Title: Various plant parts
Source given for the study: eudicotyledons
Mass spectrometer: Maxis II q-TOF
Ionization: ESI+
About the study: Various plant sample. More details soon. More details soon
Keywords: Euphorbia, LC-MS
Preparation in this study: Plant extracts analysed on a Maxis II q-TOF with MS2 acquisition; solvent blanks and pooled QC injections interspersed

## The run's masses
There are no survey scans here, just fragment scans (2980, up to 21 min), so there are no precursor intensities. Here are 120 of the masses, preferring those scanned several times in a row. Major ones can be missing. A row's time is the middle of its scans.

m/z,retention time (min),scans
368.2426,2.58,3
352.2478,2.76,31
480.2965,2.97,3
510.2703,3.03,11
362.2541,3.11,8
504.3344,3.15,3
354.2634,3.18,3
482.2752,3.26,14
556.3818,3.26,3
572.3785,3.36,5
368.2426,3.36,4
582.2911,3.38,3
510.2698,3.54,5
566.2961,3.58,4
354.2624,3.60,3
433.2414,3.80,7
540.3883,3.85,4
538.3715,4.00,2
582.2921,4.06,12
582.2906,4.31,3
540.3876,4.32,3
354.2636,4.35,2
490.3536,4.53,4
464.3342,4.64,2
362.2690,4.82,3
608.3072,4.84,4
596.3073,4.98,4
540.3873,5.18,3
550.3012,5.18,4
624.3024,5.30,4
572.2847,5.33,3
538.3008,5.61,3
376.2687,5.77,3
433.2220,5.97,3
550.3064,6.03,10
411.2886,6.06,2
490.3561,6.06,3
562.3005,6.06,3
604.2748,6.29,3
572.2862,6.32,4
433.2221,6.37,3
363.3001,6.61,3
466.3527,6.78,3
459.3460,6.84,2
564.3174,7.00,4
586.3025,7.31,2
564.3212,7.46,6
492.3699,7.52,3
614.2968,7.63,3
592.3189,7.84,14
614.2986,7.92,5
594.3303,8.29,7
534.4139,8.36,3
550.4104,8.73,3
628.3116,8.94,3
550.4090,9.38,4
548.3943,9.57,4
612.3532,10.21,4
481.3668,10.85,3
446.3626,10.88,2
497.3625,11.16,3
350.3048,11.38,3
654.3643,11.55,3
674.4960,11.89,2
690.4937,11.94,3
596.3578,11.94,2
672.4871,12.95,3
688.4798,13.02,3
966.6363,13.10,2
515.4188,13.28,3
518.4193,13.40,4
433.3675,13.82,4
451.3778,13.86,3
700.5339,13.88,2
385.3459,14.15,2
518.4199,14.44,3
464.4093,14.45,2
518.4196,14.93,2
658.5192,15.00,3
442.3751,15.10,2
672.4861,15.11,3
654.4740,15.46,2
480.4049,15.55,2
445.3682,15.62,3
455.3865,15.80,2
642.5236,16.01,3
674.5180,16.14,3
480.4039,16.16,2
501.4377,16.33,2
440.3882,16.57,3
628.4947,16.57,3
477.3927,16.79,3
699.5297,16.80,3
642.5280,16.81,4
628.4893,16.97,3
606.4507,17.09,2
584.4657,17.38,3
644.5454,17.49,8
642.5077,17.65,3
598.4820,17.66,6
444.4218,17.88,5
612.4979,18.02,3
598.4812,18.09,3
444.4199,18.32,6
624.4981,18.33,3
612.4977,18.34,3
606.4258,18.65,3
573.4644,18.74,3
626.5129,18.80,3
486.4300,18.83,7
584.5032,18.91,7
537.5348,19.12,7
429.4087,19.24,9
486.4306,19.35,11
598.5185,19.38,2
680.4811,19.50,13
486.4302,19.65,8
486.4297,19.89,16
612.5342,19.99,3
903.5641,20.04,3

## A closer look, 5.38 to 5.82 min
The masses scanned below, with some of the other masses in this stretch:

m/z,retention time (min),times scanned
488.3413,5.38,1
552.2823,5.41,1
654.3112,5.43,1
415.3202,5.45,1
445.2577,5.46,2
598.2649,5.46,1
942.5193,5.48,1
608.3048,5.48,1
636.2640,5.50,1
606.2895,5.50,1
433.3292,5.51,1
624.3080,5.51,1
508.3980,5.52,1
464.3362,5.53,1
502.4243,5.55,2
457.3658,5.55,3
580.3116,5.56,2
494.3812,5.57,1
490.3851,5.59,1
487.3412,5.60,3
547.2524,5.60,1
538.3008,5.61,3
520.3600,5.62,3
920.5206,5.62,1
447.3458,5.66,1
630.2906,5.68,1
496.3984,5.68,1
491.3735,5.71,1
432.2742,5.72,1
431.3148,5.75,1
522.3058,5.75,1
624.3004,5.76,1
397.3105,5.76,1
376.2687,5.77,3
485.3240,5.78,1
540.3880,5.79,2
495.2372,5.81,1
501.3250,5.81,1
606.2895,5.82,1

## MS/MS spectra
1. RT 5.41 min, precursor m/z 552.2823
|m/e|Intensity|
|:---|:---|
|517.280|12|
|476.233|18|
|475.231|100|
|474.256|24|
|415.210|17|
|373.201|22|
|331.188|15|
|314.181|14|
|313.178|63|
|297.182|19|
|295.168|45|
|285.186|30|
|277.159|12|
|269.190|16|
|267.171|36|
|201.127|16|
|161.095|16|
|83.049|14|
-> Likely formula C28H38O10 ([M+NH4]+, ion C28H42NO10+). (p = 0.95).
Chance of each structure for C28H38O10 [M+NH4]+:
  C=C1C(OC(C)=O)CC(=O)C(C)(C)C=CC(C)C(=O)C2(OC(C)=O)CC(C)C(OC(C)=O)C2C1OC(C)=O: 18%
  CC(=O)OC1C(=O)C(C)=CC23OC2(CC(C)C3OC(C)=O)C(OC(C)=O)C(C)C(OC(C)=O)C2C1C2(C)C: 7%
  CC(=O)OC1C(C)=CC23OC2(CC(C)C3=O)C(OC(C)=O)C(C)C(OC(C)=O)C2C(C1OC(C)=O)C2(C)C: 5%
  CC(=O)OC1C(C)=CC23OC2(CC(C)C3OC(C)=O)C(=O)C(C)C(OC(C)=O)C2C(C1OC(C)=O)C2(C)C: 4%
  something else: 66%
Peak assignments:
  83.049 C5H7O+
  161.095 C11H13O+
  201.127 C14H17O+
  267.171 C19H23O+
  269.190 C19H25O+
  277.159 C20H21O+
  285.186 C19H25O2+
  295.168 C20H23O2+
  297.182 C20H25O2+
  313.178 C20H25O3+
  331.188 C20H27O4+
  373.201 C22H29O5+
  415.210 C24H31O6+
  475.231 C26H35O8+

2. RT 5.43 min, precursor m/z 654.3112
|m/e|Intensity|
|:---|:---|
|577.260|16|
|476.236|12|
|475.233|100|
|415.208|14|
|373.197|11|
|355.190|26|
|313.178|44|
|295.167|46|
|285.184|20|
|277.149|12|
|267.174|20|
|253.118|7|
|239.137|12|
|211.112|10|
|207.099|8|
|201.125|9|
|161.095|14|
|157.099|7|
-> Ion formula probably C32H48NO13+. (p = 0.56).
Peak assignments:
  161.095 C11H13O+
  201.125 C14H17O+
  207.099 C12H15O3+
  211.112 C15H15O+
  267.174 C19H23O+
  285.184 C19H25O2+
  295.167 C20H23O2+
  313.178 C20H25O3+
  355.190 C22H27O4+
  373.197 C22H29O5+
  415.208 C24H31O6+
  577.260 C30H41O11+

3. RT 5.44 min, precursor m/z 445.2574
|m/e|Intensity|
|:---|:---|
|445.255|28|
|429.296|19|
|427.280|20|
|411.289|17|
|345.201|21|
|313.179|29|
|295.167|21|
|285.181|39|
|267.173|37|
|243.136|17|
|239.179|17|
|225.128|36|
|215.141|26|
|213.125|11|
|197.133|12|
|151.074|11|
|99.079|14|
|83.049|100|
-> Ion formula probably C26H37O6+. (p = 0.72).
Peak assignments:
  83.049 C5H7O+
  99.079 C6H11O+
  151.074 C9H11O2+
  197.133 C15H17+
  213.125 C15H17O+
  215.141 C15H19O+
  225.128 C16H17O+
  239.179 C18H23+
  243.136 C16H19O2+
  267.173 C19H23O+
  295.167 C20H23O2+
  313.179 C20H25O3+
  445.255 C26H37O6+ precursor

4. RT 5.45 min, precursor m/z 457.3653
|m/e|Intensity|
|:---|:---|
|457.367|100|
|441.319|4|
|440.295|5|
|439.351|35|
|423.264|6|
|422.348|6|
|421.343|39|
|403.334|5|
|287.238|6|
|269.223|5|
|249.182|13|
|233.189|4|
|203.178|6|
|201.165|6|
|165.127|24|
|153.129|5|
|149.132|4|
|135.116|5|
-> Likely formula C30H48O3 ([M+H]+, ion C30H49O3+). (p = 0.85).
Peak assignments:
  165.127 C11H17O+
  201.165 C15H21+
  233.189 C16H25O+
  249.182 C16H25O2+
  269.223 C20H29+
  287.238 C20H31O+
  403.334 C30H43+
  421.343 C30H45O+
  439.351 C30H47O2+
  457.367 C30H49O3+ precursor

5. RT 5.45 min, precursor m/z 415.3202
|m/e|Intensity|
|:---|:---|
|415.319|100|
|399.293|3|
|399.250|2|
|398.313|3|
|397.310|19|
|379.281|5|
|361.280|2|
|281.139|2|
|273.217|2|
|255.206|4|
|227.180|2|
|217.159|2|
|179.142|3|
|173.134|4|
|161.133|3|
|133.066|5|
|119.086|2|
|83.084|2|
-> Ion formula probably C27H43O3+. (p = 0.90).
Peak assignments:
  83.084 C6H11+
  119.086 C9H11+
  133.066 C9H9O+
  173.134 C13H17+
  179.142 C12H19O+
  217.159 C15H21O+
  227.180 C17H23+
  397.310 C27H41O2+
  399.293 C26H39O3+
  415.319 C27H43O3+ precursor

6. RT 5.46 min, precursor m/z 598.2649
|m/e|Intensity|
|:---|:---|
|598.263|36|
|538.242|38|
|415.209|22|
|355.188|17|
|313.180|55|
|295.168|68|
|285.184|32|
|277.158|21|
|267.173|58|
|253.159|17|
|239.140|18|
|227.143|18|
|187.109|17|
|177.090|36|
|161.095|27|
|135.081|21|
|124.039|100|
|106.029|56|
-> Likely formula C32H39NO10 ([M+H]+, ion C32H40NO10+). (p = 0.97).
Peak assignments:
  106.029 C6H4NO+
  124.039 C6H6NO2+
  135.081 C9H11O+
  161.095 C11H13O+
  177.090 C11H13O2+
  187.109 C13H15O+
  227.143 C16H19O+
  253.159 C18H21O+
  267.173 C19H23O+
  277.158 C20H21O+
  285.184 C19H25O2+
  295.168 C20H23O2+
  313.180 C20H25O3+
  355.188 C22H27O4+
  538.242 C30H36NO8+
  598.263 C32H40NO10+ precursor

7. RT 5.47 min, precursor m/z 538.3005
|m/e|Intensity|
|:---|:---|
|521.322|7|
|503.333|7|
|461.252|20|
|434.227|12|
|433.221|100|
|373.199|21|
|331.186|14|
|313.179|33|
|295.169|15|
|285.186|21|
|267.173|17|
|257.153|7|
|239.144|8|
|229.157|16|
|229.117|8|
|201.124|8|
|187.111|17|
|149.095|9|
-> Likely formula C28H40O9 ([M+NH4]+, ion C28H44NO9+). (p = 0.96).
Peak assignments:
  149.095 C10H13O+
  187.111 C13H15O+
  229.157 C16H21O+
  239.144 C17H19O+
  257.153 C17H21O2+
  267.173 C19H23O+
  285.186 C19H25O2+
  295.169 C20H23O2+
  313.179 C20H25O3+
  373.199 C22H29O5+
  433.221 C24H33O7+
  461.252 C26H37O7+

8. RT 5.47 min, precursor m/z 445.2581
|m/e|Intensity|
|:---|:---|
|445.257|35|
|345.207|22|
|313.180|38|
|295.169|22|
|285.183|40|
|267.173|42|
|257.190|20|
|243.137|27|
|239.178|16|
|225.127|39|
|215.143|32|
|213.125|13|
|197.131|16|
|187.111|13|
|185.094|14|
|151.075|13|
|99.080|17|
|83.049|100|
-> Ion formula probably C26H37O6+. (p = 0.72).
Peak assignments:
  83.049 C5H7O+
  99.080 C6H11O+
  151.075 C9H11O2+
  185.094 C13H13O+
  187.111 C13H15O+
  197.131 C15H17+
  213.125 C15H17O+
  215.143 C15H19O+
  225.127 C16H17O+
  239.178 C18H23+
  243.137 C16H19O2+
  257.190 C18H25O+
  267.173 C19H23O+
  285.183 C19H25O2+
  295.169 C20H23O2+
  313.180 C20H25O3+
  345.207 C21H29O4+
  445.257 C26H37O6+ precursor

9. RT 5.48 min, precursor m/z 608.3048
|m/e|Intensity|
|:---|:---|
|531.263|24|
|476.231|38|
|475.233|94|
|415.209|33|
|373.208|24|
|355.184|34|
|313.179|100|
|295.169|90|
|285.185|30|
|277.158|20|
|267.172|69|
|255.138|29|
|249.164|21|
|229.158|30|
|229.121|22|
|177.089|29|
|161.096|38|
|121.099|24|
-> Ion formula probably C31H46NO11+. (p = 0.53).
Peak assignments:
  161.096 C11H13O+
  177.089 C11H13O2+
  229.121 C15H17O2+
  229.158 C16H21O+
  249.164 C19H21+
  255.138 C17H19O2+
  267.172 C19H23O+
  277.158 C20H21O+
  285.185 C19H25O2+
  295.169 C20H23O2+
  313.179 C20H25O3+
  373.208 C15H33O10+
  415.209 C24H31O6+
  475.233 C26H35O8+
  476.231 C25H34NO8+
  531.263 C29H39O9+

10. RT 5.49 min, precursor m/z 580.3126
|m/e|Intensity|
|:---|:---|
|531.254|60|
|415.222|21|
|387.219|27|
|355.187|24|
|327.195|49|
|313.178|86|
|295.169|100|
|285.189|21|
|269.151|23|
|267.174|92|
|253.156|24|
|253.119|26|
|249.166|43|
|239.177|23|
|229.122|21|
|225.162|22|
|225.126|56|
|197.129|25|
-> Likely formula C30H42O10 ([M+NH4]+, ion C30H46NO10+). (p = 0.77).
Chance of each structure for C30H42O10 [M+NH4]+:
  C=C(C(=O)OC1C(C)=CC23OC2(CC(C)C3OC(C)=O)C(=O)C(C)C(OC(C)=O)C2C(C1OC)C2(C)C)C(C)O: 13%
  Esulatin J, (rel)-, C=C1C(OC(=O)C(C)C)CC(=O)C(C)(C)C=CC(C)C(=O)C2(OC(C)=O)CC(C)C(OC(C)=O)C2C1OC(C)=O: 11%
  CC(=O)OC1C(C)C(=O)C23CC(C)C(OC(C)=O)C2(C=C(C)C(OC(=O)C(C)C)C(OC(C)=O)C2C1C2(C)C)O3: 7%
  COC1C(OC(=O)C2(C)OC2C)C(C)=CC23OC2(CC(C)C3OC(C)=O)C(=O)C(C)C(OC(C)=O)C2C1C2(C)C: 4%
  something else: 65%
Peak assignments:
  225.126 C16H17O+
  225.162 C17H21+
  229.122 C15H17O2+
  239.177 C18H23+
  249.166 C12H25O5+
  253.119 C17H17O2+
  253.156 C18H21O+
  267.174 C19H23O+
  269.151 C18H21O2+
  295.169 C20H23O2+
  313.178 C20H25O3+
  327.195 C21H27O3+
  355.187 C22H27O4+
  415.222 C28H31O3+
  531.254 C29H39O9+

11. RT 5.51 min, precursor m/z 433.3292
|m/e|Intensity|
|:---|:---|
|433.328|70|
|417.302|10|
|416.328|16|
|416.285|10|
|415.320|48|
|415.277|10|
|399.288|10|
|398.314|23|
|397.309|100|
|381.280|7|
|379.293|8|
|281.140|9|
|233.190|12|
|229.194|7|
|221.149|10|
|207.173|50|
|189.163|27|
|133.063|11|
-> Ion formula C27H45O4+; adduct and structure open. (p = 0.96).
Peak assignments:
  133.063 C9H9O+
  207.173 C14H23O+
  229.194 C17H25+
  233.190 C16H25O+
  381.280 C26H37O2+
  397.309 C27H41O2+
  399.288 C26H39O3+
  415.320 C27H43O3+
  417.302 C26H41O4+
  433.328 C27H45O4+ precursor

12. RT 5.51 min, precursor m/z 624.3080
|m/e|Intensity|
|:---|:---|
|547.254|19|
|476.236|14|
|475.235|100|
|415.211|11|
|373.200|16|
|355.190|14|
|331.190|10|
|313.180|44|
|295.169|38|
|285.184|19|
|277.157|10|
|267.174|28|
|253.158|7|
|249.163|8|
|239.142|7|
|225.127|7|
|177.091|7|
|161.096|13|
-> Likely formula C31H42O12 ([M+NH4]+, ion C31H46NO12+). (p = 0.90). Class: Prenol lipids.
Peak assignments:
  161.096 C11H13O+
  177.091 C11H13O2+
  225.127 C16H17O+
  239.142 C17H19O+
  249.163 C19H21+
  253.158 C18H21O+
  267.174 C19H23O+
  277.157 C20H21O+
  285.184 C19H25O2+
  295.169 C20H23O2+
  313.180 C20H25O3+
  331.190 C20H27O4+
  355.190 C22H27O4+
  373.200 C22H29O5+
  415.211 C24H31O6+
  475.235 C26H35O8+
  547.254 C29H39O10+

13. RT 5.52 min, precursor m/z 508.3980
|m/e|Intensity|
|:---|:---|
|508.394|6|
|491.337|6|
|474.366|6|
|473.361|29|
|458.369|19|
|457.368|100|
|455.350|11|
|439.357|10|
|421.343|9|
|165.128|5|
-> Likely formula C30H50O5 ([M+NH4]+, ion C30H54NO5+).

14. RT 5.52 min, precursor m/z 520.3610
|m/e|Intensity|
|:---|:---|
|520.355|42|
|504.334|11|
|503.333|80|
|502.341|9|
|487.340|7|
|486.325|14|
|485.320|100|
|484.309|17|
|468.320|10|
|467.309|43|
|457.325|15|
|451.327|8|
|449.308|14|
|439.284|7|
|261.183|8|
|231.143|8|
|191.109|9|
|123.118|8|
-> Neutral losses: NH3 to 503.333, H2O + NH3 to 485.320. Tentative formulas, best first: C29H50N3O3S+, score 0.13.

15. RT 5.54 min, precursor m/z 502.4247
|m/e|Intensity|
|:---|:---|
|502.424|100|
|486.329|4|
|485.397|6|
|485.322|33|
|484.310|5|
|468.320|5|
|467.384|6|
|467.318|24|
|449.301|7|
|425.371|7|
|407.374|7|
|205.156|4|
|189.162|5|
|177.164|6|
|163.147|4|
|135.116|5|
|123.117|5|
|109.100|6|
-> Ion formula probably C32H56NO3+. This ion alone may not settle the call.

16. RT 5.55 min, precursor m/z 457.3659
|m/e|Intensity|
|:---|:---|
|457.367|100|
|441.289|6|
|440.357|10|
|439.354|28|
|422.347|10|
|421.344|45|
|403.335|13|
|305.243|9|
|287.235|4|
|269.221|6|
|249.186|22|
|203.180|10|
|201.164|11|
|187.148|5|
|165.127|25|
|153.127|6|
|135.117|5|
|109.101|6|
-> Likely formula C30H48O3 ([M+H]+, ion C30H49O3+). (p = 0.86).
Peak assignments:
  109.101 C8H13+
  153.127 C10H17O+
  165.127 C11H17O+
  187.148 C14H19+
  201.164 C15H21+
  249.186 C16H25O2+
  287.235 C20H31O+
  305.243 C20H33O2+
  403.335 C30H43+
  421.344 C30H45O+
  439.354 C30H47O2+
  457.367 C30H49O3+ precursor

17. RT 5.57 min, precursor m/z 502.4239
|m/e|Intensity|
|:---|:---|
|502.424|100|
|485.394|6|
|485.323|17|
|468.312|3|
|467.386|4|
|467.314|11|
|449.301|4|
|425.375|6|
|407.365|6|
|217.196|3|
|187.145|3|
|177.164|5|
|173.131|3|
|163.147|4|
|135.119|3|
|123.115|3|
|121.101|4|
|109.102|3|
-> Ion formula probably C32H56NO3+. This ion alone may not settle the call. (p = 0.64).
Peak assignments:
  109.102 C8H13+
  173.131 C13H17+
  177.164 C13H21+
  217.196 C16H25+
  407.365 C30H47+
  425.375 C30H49O+
  467.386 C32H51O2+
  485.394 C32H53O3+
  502.424 C32H56NO3+ precursor

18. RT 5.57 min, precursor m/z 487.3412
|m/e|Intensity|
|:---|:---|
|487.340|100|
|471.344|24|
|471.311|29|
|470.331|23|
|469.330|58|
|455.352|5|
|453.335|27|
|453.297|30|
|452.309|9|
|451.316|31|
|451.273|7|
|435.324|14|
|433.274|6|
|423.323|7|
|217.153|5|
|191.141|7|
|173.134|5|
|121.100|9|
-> Likely formula C30H46O5 ([M+H]+, ion C30H47O5+). A better scan would help confirm this. (p = 0.71).
Chance of each structure for C30H46O5 [M+H]+:
  Cimigenol-3-one, CC1CC2OC3(OC2C(C)(C)O)C1C1(C)CCC24CC25CCC(=O)C(C)(C)C5CCC4C1(C)C3O: 8%
  CC1CC2OC3(OC2C(C)(C)O)C1C1(C)CCC24CC25CCC(O)C(C)(C)C5CC=C4C1(C)C3O: 3%
  something else: 89%
Peak assignments:
  173.134 C13H17+
  191.141 C13H19O+
  423.323 C29H43O2+
  451.316 C30H43O3+
  453.297 C29H41O4+
  469.330 C30H45O4+
  471.311 C29H43O5+
  487.340 C30H47O5+ precursor

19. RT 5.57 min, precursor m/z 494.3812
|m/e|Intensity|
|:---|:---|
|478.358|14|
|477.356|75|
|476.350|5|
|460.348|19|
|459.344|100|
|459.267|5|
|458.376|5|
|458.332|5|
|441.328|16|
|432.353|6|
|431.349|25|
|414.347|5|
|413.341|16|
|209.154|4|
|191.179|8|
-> Neutral losses: NH3 to 477.356, H2O + NH3 to 459.344. Tentative formulas, best first: C27H53NNaO5+, score 0.10.

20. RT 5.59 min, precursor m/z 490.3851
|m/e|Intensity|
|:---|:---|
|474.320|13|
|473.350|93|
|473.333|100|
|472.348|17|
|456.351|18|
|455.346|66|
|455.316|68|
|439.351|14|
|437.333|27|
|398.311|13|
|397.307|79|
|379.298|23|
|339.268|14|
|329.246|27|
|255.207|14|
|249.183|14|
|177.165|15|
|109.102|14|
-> Ion formula probably C30H52NO4+. A better scan would help confirm this.

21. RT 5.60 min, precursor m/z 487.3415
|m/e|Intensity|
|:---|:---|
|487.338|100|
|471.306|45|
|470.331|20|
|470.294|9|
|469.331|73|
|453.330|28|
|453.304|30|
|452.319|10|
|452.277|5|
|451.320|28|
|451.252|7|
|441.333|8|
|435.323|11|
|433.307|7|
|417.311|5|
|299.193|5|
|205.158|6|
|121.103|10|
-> Ion formula C30H47O5+; adduct and structure open. (p = 0.93).
Peak assignments:
  205.158 C14H21O+
  433.307 C30H41O2+
  441.333 C29H45O3+
  451.320 C30H43O3+
  453.304 C29H41O4+
  469.331 C30H45O4+
  471.306 C29H43O5+
  487.338 C30H47O5+ precursor

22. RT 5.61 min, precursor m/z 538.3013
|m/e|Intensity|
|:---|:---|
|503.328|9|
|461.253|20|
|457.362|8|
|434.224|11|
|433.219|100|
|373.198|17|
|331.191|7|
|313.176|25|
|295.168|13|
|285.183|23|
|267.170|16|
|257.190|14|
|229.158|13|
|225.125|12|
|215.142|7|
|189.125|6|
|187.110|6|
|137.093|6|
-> Likely formula C28H40O9 ([M+NH4]+, ion C28H44NO9+). (p = 0.95).
Peak assignments:
  187.110 C13H15O+
  189.125 C13H17O+
  215.142 C15H19O+
  225.125 C16H17O+
  229.158 C16H21O+
  257.190 C18H25O+
  285.183 C19H25O2+
  295.168 C20H23O2+
  313.176 C20H25O3+
  331.191 C20H27O4+
  373.198 C22H29O5+
  433.219 C24H33O7+
  461.253 C26H37O7+

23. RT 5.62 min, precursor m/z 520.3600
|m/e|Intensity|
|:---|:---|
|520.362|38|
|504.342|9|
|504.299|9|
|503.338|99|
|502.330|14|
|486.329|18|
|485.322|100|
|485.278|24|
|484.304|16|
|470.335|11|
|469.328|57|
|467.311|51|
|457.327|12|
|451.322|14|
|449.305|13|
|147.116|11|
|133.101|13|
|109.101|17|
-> Ion formula probably C30H50NO6+. This ion alone may not settle the call. (p = 0.82).
Peak assignments:
  109.101 C8H13+
  133.101 C10H13+
  147.116 C11H15+
  449.305 C30H41O3+
  457.327 C29H45O4+
  467.311 C30H43O4+
  485.322 C30H45O5+
  503.338 C30H47O6+
  520.362 C30H50NO6+ precursor

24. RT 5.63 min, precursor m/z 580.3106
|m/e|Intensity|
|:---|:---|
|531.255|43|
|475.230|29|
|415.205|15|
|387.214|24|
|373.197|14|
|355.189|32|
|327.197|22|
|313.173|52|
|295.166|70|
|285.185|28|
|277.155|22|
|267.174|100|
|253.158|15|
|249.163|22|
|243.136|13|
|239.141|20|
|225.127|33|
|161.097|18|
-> Ion formula C30H46NO10+; adduct and structure open. (p = 1.00). Class: Prenol lipids.
Peak assignments:
  161.097 C11H13O+
  225.127 C16H17O+
  239.141 C17H19O+
  243.136 C16H19O2+
  249.163 C19H21+
  253.158 C18H21O+
  267.174 C19H23O+
  277.155 C20H21O+
  285.185 C19H25O2+
  295.166 C20H23O2+
  355.189 C22H27O4+
  373.197 C22H29O5+
  387.214 C23H31O5+
  475.230 C26H35O8+
  531.255 C29H39O9+

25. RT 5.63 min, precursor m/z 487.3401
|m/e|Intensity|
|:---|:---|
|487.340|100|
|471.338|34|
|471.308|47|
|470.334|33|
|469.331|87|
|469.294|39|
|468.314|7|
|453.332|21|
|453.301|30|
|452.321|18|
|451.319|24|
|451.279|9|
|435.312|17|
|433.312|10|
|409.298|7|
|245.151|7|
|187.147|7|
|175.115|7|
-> Ion formula probably C30H47O5+. (p = 0.82).
Peak assignments:
  187.147 C14H19+
  245.151 C16H21O2+
  409.298 C24H41O5+
  433.312 C30H41O2+
  435.312 C26H43O5+
  451.319 C30H43O3+
  453.301 C29H41O4+
  469.331 C30H45O4+
  471.308 C29H43O5+
  487.340 C30H47O5+ precursor

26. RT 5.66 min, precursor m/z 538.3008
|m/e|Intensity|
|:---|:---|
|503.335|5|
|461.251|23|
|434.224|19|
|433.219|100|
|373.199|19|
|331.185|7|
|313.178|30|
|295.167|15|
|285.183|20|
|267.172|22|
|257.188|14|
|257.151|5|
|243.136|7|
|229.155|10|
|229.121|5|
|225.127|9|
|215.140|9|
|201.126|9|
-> Likely formula C28H40O9 ([M+NH4]+, ion C28H44NO9+). (p = 0.97).
Peak assignments:
  201.126 C14H17O+
  215.140 C15H19O+
  225.127 C16H17O+
  229.121 C15H17O2+
  243.136 C16H19O2+
  257.151 C17H21O2+
  257.188 C18H25O+
  267.172 C19H23O+
  285.183 C19H25O2+
  295.167 C20H23O2+
  313.178 C20H25O3+
  373.199 C22H29O5+
  433.219 C24H33O7+
  461.251 C26H37O7+

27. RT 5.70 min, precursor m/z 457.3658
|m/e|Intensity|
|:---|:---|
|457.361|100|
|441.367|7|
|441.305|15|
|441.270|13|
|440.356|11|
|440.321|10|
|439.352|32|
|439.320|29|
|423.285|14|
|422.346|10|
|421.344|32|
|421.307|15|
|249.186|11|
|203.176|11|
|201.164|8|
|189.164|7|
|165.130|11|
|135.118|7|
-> Ion formula probably C30H49O3+.

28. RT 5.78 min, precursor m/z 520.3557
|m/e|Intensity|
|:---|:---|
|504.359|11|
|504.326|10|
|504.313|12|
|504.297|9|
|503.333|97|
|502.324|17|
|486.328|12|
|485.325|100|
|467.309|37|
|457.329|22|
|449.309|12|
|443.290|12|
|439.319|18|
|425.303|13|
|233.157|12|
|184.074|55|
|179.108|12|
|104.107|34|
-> By mass alone: 104.107 C5H14NO+.

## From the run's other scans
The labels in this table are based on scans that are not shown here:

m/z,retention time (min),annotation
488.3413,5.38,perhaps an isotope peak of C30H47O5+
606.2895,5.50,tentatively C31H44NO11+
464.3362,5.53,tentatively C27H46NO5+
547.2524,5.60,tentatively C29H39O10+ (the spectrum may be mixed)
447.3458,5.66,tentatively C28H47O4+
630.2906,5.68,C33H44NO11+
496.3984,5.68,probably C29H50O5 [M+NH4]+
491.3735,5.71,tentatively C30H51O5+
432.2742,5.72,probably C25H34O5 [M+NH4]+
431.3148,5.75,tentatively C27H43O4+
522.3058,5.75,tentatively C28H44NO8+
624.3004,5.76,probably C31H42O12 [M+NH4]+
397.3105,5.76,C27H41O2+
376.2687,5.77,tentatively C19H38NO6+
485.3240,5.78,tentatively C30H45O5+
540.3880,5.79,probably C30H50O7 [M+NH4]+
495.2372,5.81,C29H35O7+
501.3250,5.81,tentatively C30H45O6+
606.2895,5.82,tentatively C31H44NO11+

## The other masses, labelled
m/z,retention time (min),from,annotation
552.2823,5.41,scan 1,probably C28H38O10 [M+NH4]+
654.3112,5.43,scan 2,tentatively C32H48NO13+
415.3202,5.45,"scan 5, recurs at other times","tentatively C27H43O3+ (perhaps background, or a peak's tail)"
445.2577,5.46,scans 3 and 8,tentatively C26H37O6+
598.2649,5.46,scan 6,probably C32H39NO10 [M+H]+
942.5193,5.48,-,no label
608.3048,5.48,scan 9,tentatively C31H46NO11+
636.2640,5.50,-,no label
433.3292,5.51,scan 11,C27H45O4+
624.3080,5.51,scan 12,probably C31H42O12 [M+NH4]+
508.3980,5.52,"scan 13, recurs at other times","probably C30H50O5 [M+NH4]+ (perhaps background, or a peak's tail)"
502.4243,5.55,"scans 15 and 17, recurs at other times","tentatively C32H56NO3+ (perhaps background, or a peak's tail)"
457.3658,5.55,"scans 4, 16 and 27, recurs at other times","probably C30H48O3 [M+H]+ (perhaps background, or a peak's tail)"
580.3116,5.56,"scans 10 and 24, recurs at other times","probably C30H42O10 [M+NH4]+ (perhaps background, or a peak's tail)"
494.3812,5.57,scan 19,no label
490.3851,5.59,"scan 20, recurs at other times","tentatively C30H52NO4+ (perhaps background, or a peak's tail)"
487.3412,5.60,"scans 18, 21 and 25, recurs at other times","probably C30H46O5 [M+H]+ (perhaps background, or a peak's tail)"
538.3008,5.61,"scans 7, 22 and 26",probably C28H40O9 [M+NH4]+
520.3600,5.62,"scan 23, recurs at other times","tentatively C30H50NO6+ (perhaps background, or a peak's tail)"
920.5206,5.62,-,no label